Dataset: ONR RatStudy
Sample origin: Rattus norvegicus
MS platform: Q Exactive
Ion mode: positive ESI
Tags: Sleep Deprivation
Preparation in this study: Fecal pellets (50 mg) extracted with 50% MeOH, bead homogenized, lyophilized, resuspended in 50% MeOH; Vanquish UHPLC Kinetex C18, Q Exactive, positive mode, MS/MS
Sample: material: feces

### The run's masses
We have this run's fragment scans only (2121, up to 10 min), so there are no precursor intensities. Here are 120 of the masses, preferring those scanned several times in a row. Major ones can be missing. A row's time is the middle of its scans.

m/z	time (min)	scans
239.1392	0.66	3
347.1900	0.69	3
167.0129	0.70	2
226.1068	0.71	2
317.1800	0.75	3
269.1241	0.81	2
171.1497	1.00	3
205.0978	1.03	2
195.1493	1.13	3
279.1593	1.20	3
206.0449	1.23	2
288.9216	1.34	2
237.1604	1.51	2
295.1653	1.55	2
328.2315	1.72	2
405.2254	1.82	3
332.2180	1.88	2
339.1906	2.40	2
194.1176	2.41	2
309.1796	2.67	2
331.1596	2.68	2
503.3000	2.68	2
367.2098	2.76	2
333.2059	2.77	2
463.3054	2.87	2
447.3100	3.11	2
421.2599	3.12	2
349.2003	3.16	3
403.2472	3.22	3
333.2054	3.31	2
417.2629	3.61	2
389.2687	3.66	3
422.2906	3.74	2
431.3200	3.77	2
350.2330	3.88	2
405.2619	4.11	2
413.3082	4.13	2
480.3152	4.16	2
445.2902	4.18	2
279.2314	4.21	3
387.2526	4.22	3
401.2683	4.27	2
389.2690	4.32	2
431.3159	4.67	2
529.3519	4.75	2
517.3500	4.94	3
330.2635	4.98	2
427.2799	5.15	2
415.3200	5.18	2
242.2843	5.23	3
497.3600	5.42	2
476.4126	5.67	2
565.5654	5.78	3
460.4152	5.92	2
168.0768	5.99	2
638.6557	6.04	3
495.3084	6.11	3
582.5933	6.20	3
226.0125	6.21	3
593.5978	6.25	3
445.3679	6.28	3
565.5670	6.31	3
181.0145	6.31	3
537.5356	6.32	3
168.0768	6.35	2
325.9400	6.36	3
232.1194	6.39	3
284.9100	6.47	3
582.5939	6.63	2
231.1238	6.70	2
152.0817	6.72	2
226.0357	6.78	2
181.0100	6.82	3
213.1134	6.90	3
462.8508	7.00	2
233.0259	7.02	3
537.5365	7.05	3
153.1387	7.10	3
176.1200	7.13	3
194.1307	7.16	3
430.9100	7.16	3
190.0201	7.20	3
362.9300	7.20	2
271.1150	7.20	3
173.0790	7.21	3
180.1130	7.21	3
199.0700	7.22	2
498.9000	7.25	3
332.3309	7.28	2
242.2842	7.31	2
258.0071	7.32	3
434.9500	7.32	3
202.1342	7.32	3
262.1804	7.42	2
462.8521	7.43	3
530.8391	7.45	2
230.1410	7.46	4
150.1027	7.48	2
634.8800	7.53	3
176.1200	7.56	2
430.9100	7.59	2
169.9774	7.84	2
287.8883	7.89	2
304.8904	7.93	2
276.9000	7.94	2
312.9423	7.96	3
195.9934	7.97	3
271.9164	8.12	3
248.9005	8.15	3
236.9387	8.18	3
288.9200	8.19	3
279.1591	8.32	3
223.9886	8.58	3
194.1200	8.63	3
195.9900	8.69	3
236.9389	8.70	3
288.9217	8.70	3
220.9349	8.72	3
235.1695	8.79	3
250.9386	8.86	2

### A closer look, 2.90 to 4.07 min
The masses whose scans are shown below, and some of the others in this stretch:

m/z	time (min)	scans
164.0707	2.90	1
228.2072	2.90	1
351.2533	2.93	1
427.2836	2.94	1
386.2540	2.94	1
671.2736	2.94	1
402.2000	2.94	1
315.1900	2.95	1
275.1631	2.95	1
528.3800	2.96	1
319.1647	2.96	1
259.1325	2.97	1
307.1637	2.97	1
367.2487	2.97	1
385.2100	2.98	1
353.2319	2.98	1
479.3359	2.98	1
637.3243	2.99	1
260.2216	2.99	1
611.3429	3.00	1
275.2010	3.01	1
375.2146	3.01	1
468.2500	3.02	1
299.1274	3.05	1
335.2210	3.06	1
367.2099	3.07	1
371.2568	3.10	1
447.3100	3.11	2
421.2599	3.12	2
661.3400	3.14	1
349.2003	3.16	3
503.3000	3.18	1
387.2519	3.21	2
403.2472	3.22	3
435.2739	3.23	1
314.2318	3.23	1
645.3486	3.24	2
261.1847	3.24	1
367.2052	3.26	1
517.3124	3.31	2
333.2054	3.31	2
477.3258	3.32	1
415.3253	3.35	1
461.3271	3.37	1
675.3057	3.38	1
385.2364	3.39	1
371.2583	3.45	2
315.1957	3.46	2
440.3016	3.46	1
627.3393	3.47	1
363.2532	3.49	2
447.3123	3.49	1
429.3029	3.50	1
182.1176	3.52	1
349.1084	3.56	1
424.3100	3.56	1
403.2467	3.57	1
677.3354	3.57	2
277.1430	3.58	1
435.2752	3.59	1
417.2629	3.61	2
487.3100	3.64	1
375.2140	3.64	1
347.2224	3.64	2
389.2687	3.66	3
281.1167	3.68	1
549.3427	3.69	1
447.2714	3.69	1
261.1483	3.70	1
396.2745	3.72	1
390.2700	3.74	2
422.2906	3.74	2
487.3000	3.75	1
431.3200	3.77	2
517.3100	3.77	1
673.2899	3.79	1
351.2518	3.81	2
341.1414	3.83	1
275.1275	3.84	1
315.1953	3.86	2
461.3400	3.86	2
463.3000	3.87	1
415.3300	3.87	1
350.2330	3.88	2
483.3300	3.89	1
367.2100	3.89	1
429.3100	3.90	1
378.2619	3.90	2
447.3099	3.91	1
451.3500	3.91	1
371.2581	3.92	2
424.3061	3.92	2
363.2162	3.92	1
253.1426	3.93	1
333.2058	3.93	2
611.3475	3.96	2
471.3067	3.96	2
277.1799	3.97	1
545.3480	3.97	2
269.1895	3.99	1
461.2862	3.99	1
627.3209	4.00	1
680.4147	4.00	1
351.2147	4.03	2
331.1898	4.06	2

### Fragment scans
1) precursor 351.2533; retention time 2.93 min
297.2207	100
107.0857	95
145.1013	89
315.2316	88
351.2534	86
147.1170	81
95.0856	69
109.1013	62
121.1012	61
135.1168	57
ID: C21H35O4+; most likely C21H34O4 as [M+H]+. No structure assigned.
Annotated peaks:
95.0856 C7H11+
107.0857 C8H11+
109.1013 C8H13+
121.1012 C9H13+
135.1168 C10H15+
145.1013 C11H13+
147.1170 C11H15+
297.2207 C21H29O+ loss of 3 H2O
315.2316 C21H31O2+ loss of 2 H2O
351.2534 C21H35O4+ precursor
Possible structures for C21H34O4 [M+H]+ (probability):
3alpha,20alpha,21-Trihydroxy-5beta-pregnane-11-one, CC12CC(=O)C3C(CCC4CC(O)CCC43C)C1CCC2C(O)CO: 30%
Pregnanetriolone, CC(O)C1(O)CCC2C3CCC4CC(O)CCC4(C)C3C(=O)CC21C: 7%
something else: 63%

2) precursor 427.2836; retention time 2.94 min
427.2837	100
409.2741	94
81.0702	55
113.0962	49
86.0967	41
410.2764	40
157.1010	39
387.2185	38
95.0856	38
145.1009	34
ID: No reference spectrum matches. No confident formula. Precursor loses H2O to 409.2741. Small ions: 157.1010 C12H13+, 145.1009 C11H13+, 95.0856 C7H11+, 86.0967 C5H12N+, 81.0702 C6H9+.

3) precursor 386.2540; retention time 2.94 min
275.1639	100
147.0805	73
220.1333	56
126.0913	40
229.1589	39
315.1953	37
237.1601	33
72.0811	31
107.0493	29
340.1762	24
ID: Composition C20H36NO6+; not identified further. A better scan would help confirm this.
Annotated peaks:
107.0493 C7H7O+
147.0805 C10H11O+
275.1639 C17H23O3+
315.1953 C20H27O3+

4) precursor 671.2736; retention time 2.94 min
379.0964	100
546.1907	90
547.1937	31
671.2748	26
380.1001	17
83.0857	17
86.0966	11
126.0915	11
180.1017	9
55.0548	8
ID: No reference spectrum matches. No confident formula. Small ions: 86.0966 C5H12N+, 83.0857 C6H11+, 55.0548 C4H7+.

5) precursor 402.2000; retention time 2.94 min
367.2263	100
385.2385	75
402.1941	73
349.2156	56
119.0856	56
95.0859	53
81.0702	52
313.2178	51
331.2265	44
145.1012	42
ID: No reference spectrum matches. No confident formula. Small ions: 145.1012 C11H13+, 119.0856 C9H11+, 95.0859 C7H11+, 81.0702 C6H9+.

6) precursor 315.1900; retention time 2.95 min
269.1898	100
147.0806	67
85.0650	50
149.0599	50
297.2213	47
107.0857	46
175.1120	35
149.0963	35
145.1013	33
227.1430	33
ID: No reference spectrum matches. No confident formula. Small ions: 145.1013 C11H13+, 107.0857 C8H11+.

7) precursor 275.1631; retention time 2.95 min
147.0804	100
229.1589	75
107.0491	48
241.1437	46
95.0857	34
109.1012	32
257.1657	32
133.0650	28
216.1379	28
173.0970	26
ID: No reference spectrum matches. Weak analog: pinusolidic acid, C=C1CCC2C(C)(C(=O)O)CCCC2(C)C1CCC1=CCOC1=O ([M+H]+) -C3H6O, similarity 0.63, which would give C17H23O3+. Formula candidates: C17H23O3+ 0.50. Precursor loses CH2O2 to 229.1589. Small ions: 109.1012 C8H13+, 95.0857 C7H11+.

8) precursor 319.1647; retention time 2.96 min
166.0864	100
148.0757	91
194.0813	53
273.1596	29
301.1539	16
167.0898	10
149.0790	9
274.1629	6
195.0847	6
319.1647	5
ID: C17H23N2O4+; most likely C17H22N2O4 as [M+H]+. No structure assigned.
Annotated peaks:
148.0757 C9H10NO+
166.0864 C9H12NO2+
194.0813 C10H12NO3+
273.1596 C16H21N2O2+ loss of CH2O2
301.1539 C17H21N2O3+ loss of H2O
319.1647 C17H23N2O4+ precursor

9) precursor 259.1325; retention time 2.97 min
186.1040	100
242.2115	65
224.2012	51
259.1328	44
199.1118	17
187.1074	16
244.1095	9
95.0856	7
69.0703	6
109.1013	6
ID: C16H19O3+; most likely C16H18O3 as [M+H]+. No structure assigned.

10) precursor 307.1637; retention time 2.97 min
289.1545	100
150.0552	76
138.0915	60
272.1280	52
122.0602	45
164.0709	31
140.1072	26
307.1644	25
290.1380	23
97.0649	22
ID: Composition C16H23N2O4+; not identified further.
Annotated peaks:
97.0649 C6H9O+
122.0602 C7H8NO+
138.0915 C8H12NO+
140.1072 C8H14NO+
150.0552 C8H8NO2+
164.0709 C9H10NO2+
272.1280 C16H18NO3+ loss of H2O + NH3
289.1545 C16H21N2O3+ loss of H2O
290.1380 C16H20NO4+ loss of NH3
307.1644 C16H23N2O4+ precursor

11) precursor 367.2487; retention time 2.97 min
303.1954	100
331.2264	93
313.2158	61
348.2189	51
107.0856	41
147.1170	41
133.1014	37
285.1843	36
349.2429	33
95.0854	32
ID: C21H35O5+; most likely C21H34O5 as [M+H]+. No structure assigned.
Annotated peaks:
95.0854 C7H11+
107.0856 C8H11+
133.1014 C10H13+
147.1170 C11H15+
285.1843 C19H25O2+
303.1954 C19H27O3+
313.2158 C21H29O2+ loss of 3 H2O
331.2264 C21H31O3+ loss of 2 H2O
Possible structures for C21H34O5 [M+H]+ (probability):
CC12CCC(O)CC1CCC1C2C(O)CC2(C)C1CCC2(O)C(=O)CO: 40%
CC12CCC(O)CC1C(O)C(O)C1C2CCC2(C)C1CCC21OCCO1: 4%
something else: 56%

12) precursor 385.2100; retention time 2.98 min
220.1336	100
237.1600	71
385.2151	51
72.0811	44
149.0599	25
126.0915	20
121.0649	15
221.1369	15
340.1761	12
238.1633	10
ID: Composition C22H29N2O4+; not identified further.
Annotated peaks:
72.0811 C4H10N+
121.0649 C8H9O+
126.0915 C7H12NO+
149.0599 C9H9O2+
220.1336 C13H18NO2+
237.1600 C13H21N2O2+
340.1761 C20H24N2O3+•
385.2151 C22H29N2O4+ precursor

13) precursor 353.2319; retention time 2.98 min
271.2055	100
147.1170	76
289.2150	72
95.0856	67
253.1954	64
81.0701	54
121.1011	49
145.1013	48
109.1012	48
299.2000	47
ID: Formula only (level 4): ion C20H33O5+; adduct uncertain.
Annotated peaks:
81.0701 C6H9+
95.0856 C7H11+
109.1012 C8H13+
121.1011 C9H13+
145.1013 C11H13+
147.1170 C11H15+
253.1954 C19H25+
271.2055 C19H27O+
289.2150 C19H29O2+ loss of CH2O2 + H2O
299.2000 C20H27O2+ loss of 3 H2O

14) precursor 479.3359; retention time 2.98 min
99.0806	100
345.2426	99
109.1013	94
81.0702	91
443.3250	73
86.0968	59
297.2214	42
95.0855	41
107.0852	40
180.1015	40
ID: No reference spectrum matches. No confident formula. Small ions: 109.1013 C8H13+, 107.0852 C8H11+, 95.0855 C7H11+, 86.0968 C5H12N+, 81.0702 C6H9+.

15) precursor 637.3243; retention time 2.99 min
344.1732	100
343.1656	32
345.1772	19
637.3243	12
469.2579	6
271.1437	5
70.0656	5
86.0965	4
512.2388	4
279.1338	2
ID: C34H45N4O8+; most likely C17H22N2O4 as [2M+H]+. No structure assigned. Another ion of the same compound would help confirm this.
Annotated peaks:
70.0656 C4H8N+
271.1437 C16H19N2O2+
343.1656 C19H23N2O4+
637.3243 C34H45N4O8+ precursor

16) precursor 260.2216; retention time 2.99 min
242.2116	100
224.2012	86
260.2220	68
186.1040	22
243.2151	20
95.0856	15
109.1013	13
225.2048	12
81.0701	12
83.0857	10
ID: C14H30NO3+; most likely C14H29NO3 as [M+H]+. No structure assigned.
Annotated peaks:
81.0701 C6H9+
83.0857 C6H11+
95.0856 C7H11+
109.1013 C8H13+
224.2012 C14H26NO+ loss of 2 H2O
242.2116 C14H28NO2+ loss of H2O
260.2220 C14H30NO3+ precursor

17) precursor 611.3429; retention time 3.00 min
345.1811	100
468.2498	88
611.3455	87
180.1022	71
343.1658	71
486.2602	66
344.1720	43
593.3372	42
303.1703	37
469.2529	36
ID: C33H47N4O7+; most likely C33H46N4O7 as [M+H]+. No structure assigned.
Annotated peaks:
180.1022 C10H14NO2+
303.1703 C17H23N2O3+
343.1658 C19H23N2O4+
344.1720 C16H26NO7+
345.1811 C19H25N2O4+
468.2498 C26H34N3O5+
486.2602 C26H36N3O6+
593.3372 C33H45N4O6+ loss of H2O
611.3455 C33H47N4O7+ precursor

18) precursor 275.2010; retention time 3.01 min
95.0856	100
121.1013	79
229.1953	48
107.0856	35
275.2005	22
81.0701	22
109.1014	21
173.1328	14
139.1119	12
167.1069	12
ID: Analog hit: 7-ethenyl-1,4a,7-trimethyl-3,4,4b,5,6,9,10,10a-octahydro-2H-phenanthrene-1-carboxylic acid | C=CC1(C)C=C2CCC3C(C)(C(=O)O)CCCC3(C)C2CC1 | [M+H]+ | delta -28.0313 | -C2H4. That gives C18H26O2 ([M+H]+). The link is tentative.
Annotated peaks:
81.0701 C6H9+
95.0856 C7H11+
107.0856 C8H11+
109.1014 C8H13+
121.1013 C9H13+
139.1119 C9H15O+
167.1069 C10H15O2+
173.1328 C13H17+
229.1953 C17H25+ loss of CH2O2
275.2005 C18H27O2+ precursor

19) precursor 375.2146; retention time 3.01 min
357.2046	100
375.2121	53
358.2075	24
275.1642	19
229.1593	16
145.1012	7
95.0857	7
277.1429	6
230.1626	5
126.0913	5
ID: Ion formula probably C20H32NaO5+. A better scan would help confirm this.
Annotated peaks:
95.0857 C7H11+
145.1012 C11H13+
229.1593 C16H21O+
275.1642 C17H23O3+
357.2046 C20H30NaO4+ loss of H2O
375.2121 C20H32NaO5+ precursor

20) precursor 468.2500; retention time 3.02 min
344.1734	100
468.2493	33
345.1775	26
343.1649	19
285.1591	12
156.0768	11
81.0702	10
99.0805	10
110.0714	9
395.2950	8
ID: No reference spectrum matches. Formula candidates: C26H34N3O5+ 0.16. Small ions: 81.0702 C6H9+.

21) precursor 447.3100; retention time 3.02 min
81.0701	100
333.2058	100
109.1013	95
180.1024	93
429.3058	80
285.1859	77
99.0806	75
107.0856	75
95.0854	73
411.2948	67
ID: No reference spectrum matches. No confident formula. Small ions: 109.1013 C8H13+, 107.0856 C8H11+, 95.0854 C7H11+, 81.0701 C6H9+.

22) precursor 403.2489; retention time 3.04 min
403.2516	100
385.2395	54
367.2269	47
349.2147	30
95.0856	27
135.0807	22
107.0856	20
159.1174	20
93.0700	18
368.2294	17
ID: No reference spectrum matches. No confident formula. Precursor loses H2O to 385.2395, 2 H2O to 367.2269. Small ions: 159.1174 C12H15+, 107.0856 C8H11+, 95.0856 C7H11+, 93.0700 C7H9+.

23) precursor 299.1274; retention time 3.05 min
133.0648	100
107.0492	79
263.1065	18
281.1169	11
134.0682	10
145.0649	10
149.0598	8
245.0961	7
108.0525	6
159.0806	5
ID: Level 2: Enterolactone | C18H18O4 | [M+H]+ | c1c(O)cccc1CC1COC(=O)C1Cc1cccc(O)c1.
Annotated peaks:
107.0492 C7H7O+ (piece *Cc1cccc(O)c1)
133.0648 C9H9O+
145.0649 C10H9O+
149.0598 C9H9O2+
159.0806 C11H11O+
245.0961 C18H13O+ loss of 3 H2O
263.1065 C18H15O2+ loss of 2 H2O
281.1169 C18H17O3+ loss of H2O

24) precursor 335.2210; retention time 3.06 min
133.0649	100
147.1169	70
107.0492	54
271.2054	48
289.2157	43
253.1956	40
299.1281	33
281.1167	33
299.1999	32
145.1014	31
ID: Composition C20H31O4+; not identified further.
Annotated peaks:
107.0492 C7H7O+
133.0649 C9H9O+
145.1014 C11H13+
147.1169 C11H15+
253.1956 C19H25+
271.2054 C19H27O+ loss of CH2O2 + H2O
289.2157 C19H29O2+ loss of CH2O2
299.1999 C20H27O2+ loss of 2 H2O

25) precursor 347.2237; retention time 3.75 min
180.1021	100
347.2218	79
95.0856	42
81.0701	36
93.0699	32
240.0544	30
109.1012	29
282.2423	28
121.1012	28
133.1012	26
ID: C21H31O4+; most likely C21H30O4 as [M+H]+. No structure assigned. A better scan would help confirm this.
Annotated peaks:
81.0701 C6H9+
93.0699 C7H9+
95.0856 C7H11+
109.1012 C8H13+
121.1012 C9H13+
133.1012 C10H13+
347.2218 C21H31O4+ precursor

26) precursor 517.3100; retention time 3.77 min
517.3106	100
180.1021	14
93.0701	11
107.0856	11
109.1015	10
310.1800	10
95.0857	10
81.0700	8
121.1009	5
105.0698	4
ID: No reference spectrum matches. Formula candidates: C29H45N2O4S+ 0.24. Small ions: 121.1009 C9H13+, 109.1015 C8H13+, 107.0856 C8H11+, 105.0698 C8H9+, 95.0857 C7H11+, 93.0701 C7H9+, 81.0700 C6H9+.

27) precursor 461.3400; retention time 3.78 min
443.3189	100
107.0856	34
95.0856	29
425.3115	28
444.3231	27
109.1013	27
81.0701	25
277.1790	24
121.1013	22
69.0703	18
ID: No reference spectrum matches. No confident formula. Small ions: 121.1013 C9H13+, 109.1013 C8H13+, 107.0856 C8H11+, 95.0856 C7H11+, 81.0701 C6H9+, 69.0703 C5H9+.

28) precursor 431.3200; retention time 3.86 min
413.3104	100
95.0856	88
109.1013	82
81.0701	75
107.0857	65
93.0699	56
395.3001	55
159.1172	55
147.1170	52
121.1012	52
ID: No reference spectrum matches. Formula candidates: C24H47O4S+ 0.26. Precursor loses H2O to 413.3104, 2 H2O to 395.3001. Small ions: 159.1172 C12H15+, 147.1170 C11H15+, 121.1012 C9H13+, 109.1013 C8H13+, 107.0857 C8H11+, 95.0856 C7H11+, 93.0699 C7H9+, 81.0701 C6H9+.

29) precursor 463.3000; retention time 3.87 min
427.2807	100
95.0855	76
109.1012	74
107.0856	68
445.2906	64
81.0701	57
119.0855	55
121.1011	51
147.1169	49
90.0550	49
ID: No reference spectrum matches. Formula candidates: C26H43N2O3S+ 0.50; C22H43N2O8+ 0.22. If right, neutral C26H42N2O3S, [M+H]+. If C26H43N2O3S+: assigned ions: 445.2906 C26H41N2O2S+, 427.2807 C26H39N2OS+, 147.1169 C11H15+, 121.1011 C9H13+, 119.0855 C9H11+, 109.1012 C8H13+, 107.0856 C8H11+, 95.0855 C7H11+, 90.0550 C3H8NO2+, 81.0701 C6H9+. Precursor loses H2O to 445.2906, 2 H2O to 427.2807.

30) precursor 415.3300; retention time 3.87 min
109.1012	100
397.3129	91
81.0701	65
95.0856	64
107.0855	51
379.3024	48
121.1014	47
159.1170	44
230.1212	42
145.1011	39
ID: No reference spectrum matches. No confident formula. Small ions: 159.1170 C12H15+, 145.1011 C11H13+, 121.1014 C9H13+, 109.1012 C8H13+, 107.0855 C8H11+, 95.0856 C7H11+, 81.0701 C6H9+.

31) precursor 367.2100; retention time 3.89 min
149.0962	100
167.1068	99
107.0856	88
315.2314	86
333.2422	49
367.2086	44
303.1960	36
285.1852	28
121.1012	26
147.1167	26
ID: Ion formula probably C20H31O6+. Another ion of the same compound would help confirm this.
Annotated peaks:
107.0856 C8H11+
121.1012 C9H13+
147.1167 C11H15+
149.0962 C10H13O+
167.1068 C10H15O2+
285.1852 C19H25O2+
303.1960 C19H27O3+ loss of CH2O2 + H2O
367.2086 C20H31O6+ precursor

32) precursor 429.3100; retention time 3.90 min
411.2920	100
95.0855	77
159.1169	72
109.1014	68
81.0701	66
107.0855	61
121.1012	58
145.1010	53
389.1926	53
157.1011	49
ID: Ion formula probably C21H41N4O5+. This spectrum alone may not be enough to confirm it.
Annotated peaks:
81.0701 C6H9+
95.0855 C7H11+
107.0855 C8H11+
109.1014 C8H13+
121.1012 C9H13+
145.1010 C11H13+
157.1011 C12H13+
159.1169 C12H15+

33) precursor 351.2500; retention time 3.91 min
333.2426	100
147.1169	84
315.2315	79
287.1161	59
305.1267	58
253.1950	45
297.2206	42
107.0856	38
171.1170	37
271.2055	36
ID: Ion formula probably C21H35O4+. Another ion of the same compound would help confirm this.
Annotated peaks:
107.0856 C8H11+
147.1169 C11H15+
171.1170 C13H15+
253.1950 C19H25+
271.2055 C19H27O+
297.2206 C21H29O+ loss of 3 H2O
315.2315 C21H31O2+ loss of 2 H2O
333.2426 C21H33O3+ loss of H2O

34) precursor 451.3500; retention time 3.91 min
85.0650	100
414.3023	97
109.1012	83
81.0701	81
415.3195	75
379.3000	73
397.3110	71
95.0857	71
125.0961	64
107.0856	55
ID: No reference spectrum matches. No confident formula. Small ions: 109.1012 C8H13+, 107.0856 C8H11+, 95.0857 C7H11+, 81.0701 C6H9+.

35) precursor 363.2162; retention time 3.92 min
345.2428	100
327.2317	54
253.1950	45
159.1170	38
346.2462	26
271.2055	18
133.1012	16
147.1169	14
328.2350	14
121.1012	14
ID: Composition C21H31O5+; not identified further. A better scan would help confirm this. Some main peaks are unassigned, so the spectrum may be mixed.

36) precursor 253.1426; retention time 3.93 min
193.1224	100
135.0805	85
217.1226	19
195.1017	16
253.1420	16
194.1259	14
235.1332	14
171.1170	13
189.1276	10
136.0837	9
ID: C14H21O4+; most likely C14H20O4 as [M+H]+. No structure assigned.
Annotated peaks:
135.0805 C9H11O+
171.1170 C13H15+
189.1276 C13H17O+ loss of CH2O2 + H2O
193.1224 C12H17O2+ loss of C2H4O2
195.1017 C11H15O3+ loss of C3H6O
217.1226 C14H17O2+ loss of 2 H2O
235.1332 C14H19O3+ loss of H2O
253.1420 C14H21O4+ precursor

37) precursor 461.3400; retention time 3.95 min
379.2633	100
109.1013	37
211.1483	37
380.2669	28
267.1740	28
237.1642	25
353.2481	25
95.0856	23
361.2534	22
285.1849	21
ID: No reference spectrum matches. Formula candidates: C32H45O2+ 0.49; C27H45N2O4+ 0.12. Small ions: 109.1013 C8H13+, 95.0856 C7H11+.

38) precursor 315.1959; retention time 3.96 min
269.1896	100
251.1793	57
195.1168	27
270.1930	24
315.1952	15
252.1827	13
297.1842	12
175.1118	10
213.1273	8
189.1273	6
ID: Composition C20H27O3+; not identified further.
Annotated peaks:
175.1118 C12H15O+
189.1273 C13H17O+
195.1168 C15H15+
213.1273 C15H17O+
251.1793 C19H23+ loss of CH2O2 + H2O
269.1896 C19H25O+ loss of CH2O2
297.1842 C20H25O2+ loss of H2O
315.1952 C20H27O3+ precursor

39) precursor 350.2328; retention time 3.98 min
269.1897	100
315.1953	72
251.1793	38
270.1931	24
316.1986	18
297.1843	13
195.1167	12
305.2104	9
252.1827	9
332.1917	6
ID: Tentatively CC(C)(O)c1ccc2c(c1)C(O)CC1C(C)(C(=O)O)CCCC21C or a related isomer (C20H28O4, [M+NH4]+).
Annotated peaks:
251.1793 C19H23+
269.1897 C19H25O+
297.1843 C20H25O2+ loss of 2 H2O + NH3
305.2104 C19H29O3+ loss of CH3NO
315.1953 C20H27O3+ loss of H2O + NH3
Possible structures for C20H28O4 [M+NH4]+ (probability):
CC(C)(O)c1ccc2c(c1)C(O)CC1C(C)(C(=O)O)CCCC21C: 28%
CC(CO)c1ccc2c(c1)C(O)CC1C(C)(C(=O)O)CCCC21C: 12%
1beta,7beta-Dihydroxydehydroabietic acid, CC(C)c1ccc2c(c1)C(O)CC1C(C)(C(=O)O)CCC(O)C21C: 5%
CC(C)(O)c1ccc2c(c1)CCC1C(C)(C(=O)O)CCC(O)C21C: 3%
CC(O)(CO)c1ccc2c(c1)CCC1C(C)(C(=O)O)CCCC21C: 3%
something else: 49%

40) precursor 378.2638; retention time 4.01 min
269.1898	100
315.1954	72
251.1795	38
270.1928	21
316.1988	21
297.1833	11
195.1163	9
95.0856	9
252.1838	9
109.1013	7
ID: C22H36NO4+; most likely C22H32O4 as [M+NH4]+. No structure assigned.
Annotated peaks:
95.0856 C7H11+
109.1013 C8H13+
195.1163 C15H15+
251.1795 C19H23+
269.1898 C19H25O+
297.1833 C20H25O2+
315.1954 C20H27O3+

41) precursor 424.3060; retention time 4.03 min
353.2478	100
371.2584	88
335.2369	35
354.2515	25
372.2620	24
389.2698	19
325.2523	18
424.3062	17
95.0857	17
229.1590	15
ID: Likely CC(CCC(=O)O)C1CCC2C3C(=O)C(O)C4CC(O)CCC4(C)C3CCC12C or a close isomer (C24H38O5, [M+NH4]+). Class: Steroids and steroid derivatives.
Annotated peaks:
95.0857 C7H11+
229.1590 C16H21O+
325.2523 C23H33O+
335.2369 C24H31O+
353.2478 C24H33O2+
371.2584 C24H35O3+ loss of 2 H2O + NH3
389.2698 C24H37O4+ loss of H2O + NH3
424.3062 C24H42NO5+ precursor
Possible structures for C24H38O5 [M+NH4]+ (probability):
CC(CCC(=O)O)C1CCC2C3C(=O)C(O)C4CC(O)CCC4(C)C3CCC12C: 14%
something else: 86%

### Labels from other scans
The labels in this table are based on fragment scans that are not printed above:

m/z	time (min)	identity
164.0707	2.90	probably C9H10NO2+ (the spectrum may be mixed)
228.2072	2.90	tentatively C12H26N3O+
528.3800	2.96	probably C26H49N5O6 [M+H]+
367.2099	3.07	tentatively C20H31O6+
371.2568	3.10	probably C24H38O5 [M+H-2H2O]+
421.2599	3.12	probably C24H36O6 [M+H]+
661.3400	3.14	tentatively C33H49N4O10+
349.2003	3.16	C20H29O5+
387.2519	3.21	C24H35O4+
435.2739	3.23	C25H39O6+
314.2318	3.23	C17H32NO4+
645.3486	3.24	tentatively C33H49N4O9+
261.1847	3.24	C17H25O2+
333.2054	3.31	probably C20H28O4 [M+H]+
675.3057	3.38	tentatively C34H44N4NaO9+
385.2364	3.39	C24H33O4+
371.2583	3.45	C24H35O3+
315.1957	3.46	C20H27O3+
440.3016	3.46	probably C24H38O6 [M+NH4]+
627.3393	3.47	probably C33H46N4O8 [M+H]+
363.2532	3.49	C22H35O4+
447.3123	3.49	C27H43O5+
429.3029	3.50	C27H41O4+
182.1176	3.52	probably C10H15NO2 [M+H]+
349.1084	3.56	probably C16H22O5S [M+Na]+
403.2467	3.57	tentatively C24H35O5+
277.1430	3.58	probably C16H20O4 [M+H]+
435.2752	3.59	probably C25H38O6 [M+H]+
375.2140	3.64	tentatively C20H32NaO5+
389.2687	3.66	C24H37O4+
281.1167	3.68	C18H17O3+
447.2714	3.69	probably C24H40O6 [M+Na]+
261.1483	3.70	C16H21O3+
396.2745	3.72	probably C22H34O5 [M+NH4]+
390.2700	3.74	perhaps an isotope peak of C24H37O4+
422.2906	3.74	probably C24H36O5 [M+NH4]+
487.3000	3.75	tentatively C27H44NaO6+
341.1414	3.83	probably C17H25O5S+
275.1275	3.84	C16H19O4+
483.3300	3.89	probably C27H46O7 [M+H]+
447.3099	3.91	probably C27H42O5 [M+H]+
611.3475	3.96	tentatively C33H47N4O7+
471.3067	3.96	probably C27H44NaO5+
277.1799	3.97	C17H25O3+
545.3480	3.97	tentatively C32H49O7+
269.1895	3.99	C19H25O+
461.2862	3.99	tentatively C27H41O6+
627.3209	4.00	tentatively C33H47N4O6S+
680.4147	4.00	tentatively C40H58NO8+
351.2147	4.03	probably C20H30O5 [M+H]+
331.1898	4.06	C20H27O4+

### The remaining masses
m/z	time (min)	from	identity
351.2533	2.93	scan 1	probably C21H34O4 [M+H]+
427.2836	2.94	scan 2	not assigned
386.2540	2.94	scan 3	probably C20H36NO6+
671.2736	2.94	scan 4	not assigned
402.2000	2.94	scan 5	not assigned
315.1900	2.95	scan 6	not assigned
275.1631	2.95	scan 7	not assigned
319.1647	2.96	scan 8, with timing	probably C17H22N2O4 [M+H]+, though it may just be [M+2Na-H]+ of the molecule that gives 275.2010 (C18H26O2)
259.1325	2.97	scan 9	probably C16H18O3 [M+H]+
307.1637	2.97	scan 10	C16H23N2O4+
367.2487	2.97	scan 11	probably C21H34O5 [M+H]+
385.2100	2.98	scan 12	C22H29N2O4+
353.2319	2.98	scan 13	C20H33O5+
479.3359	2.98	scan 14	not assigned
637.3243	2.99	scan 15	probably C17H22N2O4 [2M+H]+
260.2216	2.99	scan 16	probably C14H29NO3 [M+H]+
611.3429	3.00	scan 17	probably C33H46N4O7 [M+H]+
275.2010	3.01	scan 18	probably C18H26O2 [M+H]+
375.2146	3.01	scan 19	tentatively C20H32NaO5+
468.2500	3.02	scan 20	not assigned
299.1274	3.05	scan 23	putatively Enterolactone, C18H18O4 [M+H]+
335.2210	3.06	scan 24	C20H31O4+
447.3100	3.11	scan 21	not assigned
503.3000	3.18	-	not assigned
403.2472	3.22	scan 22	not assigned
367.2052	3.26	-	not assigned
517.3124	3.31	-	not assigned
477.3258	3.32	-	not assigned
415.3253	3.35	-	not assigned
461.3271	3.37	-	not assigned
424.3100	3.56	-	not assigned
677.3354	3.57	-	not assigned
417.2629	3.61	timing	probably [M+H-H2O]+ of the molecule that gives 435.2752 (C25H38O6)
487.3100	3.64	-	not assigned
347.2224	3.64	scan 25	probably C21H30O4 [M+H]+
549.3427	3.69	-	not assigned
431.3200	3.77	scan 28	not assigned
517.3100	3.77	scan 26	not assigned
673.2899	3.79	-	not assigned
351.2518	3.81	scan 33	tentatively C21H35O4+
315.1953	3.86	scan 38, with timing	probably [M+H-H2O]+ of the molecule that gives 350.2330 (C20H28O4)
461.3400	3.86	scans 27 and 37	not assigned
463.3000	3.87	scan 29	not assigned
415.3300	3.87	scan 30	not assigned
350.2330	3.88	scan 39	tentatively CC(C)(O)c1ccc2c(c1)C(O)CC1C(C)(C(=O)O)CCCC21C or an isomer, C20H28O4 [M+NH4]+
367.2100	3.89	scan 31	tentatively C20H31O6+
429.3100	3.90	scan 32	tentatively C21H41N4O5+
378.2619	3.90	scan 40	probably C22H32O4 [M+NH4]+
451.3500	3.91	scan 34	not assigned
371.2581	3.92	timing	probably [M+H-2H2O]+ of the molecule that gives 424.3061 (C24H38O5)
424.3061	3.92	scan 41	likely CC(CCC(=O)O)C1CCC2C3C(=O)C(O)C4CC(O)CCC4(C)C3CCC12C or an isomer, C24H38O5 [M+NH4]+
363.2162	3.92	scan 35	probably C21H31O5+ (the spectrum may be mixed)
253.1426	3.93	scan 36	probably C14H20O4 [M+H]+
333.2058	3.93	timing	probably [M+H]+ of the molecule that gives 350.2330 (C20H28O4)

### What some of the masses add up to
- At 3.59 min, 2 masses probably come from one molecule, C25H38O6: 435.2752 [M+H]+ and 417.2629 [M+H-H2O]+.
- At 3.88 min, 3 masses probably come from one molecule, tentatively CC(C)(O)c1ccc2c(c1)C(O)CC1C(C)(C(=O)O)CCCC21C or an isomer (C20H28O4): 350.2330 [M+NH4]+, 333.2058 [M+H]+ and 315.1953 [M+H-H2O]+.
- At 3.92 min, 2 masses probably come from one molecule, likely CC(CCC(=O)O)C1CCC2C3C(=O)C(O)C4CC(O)CCC4(C)C3CCC12C or an isomer (C24H38O5): 424.3061 [M+NH4]+ and 371.2581 [M+H-2H2O]+.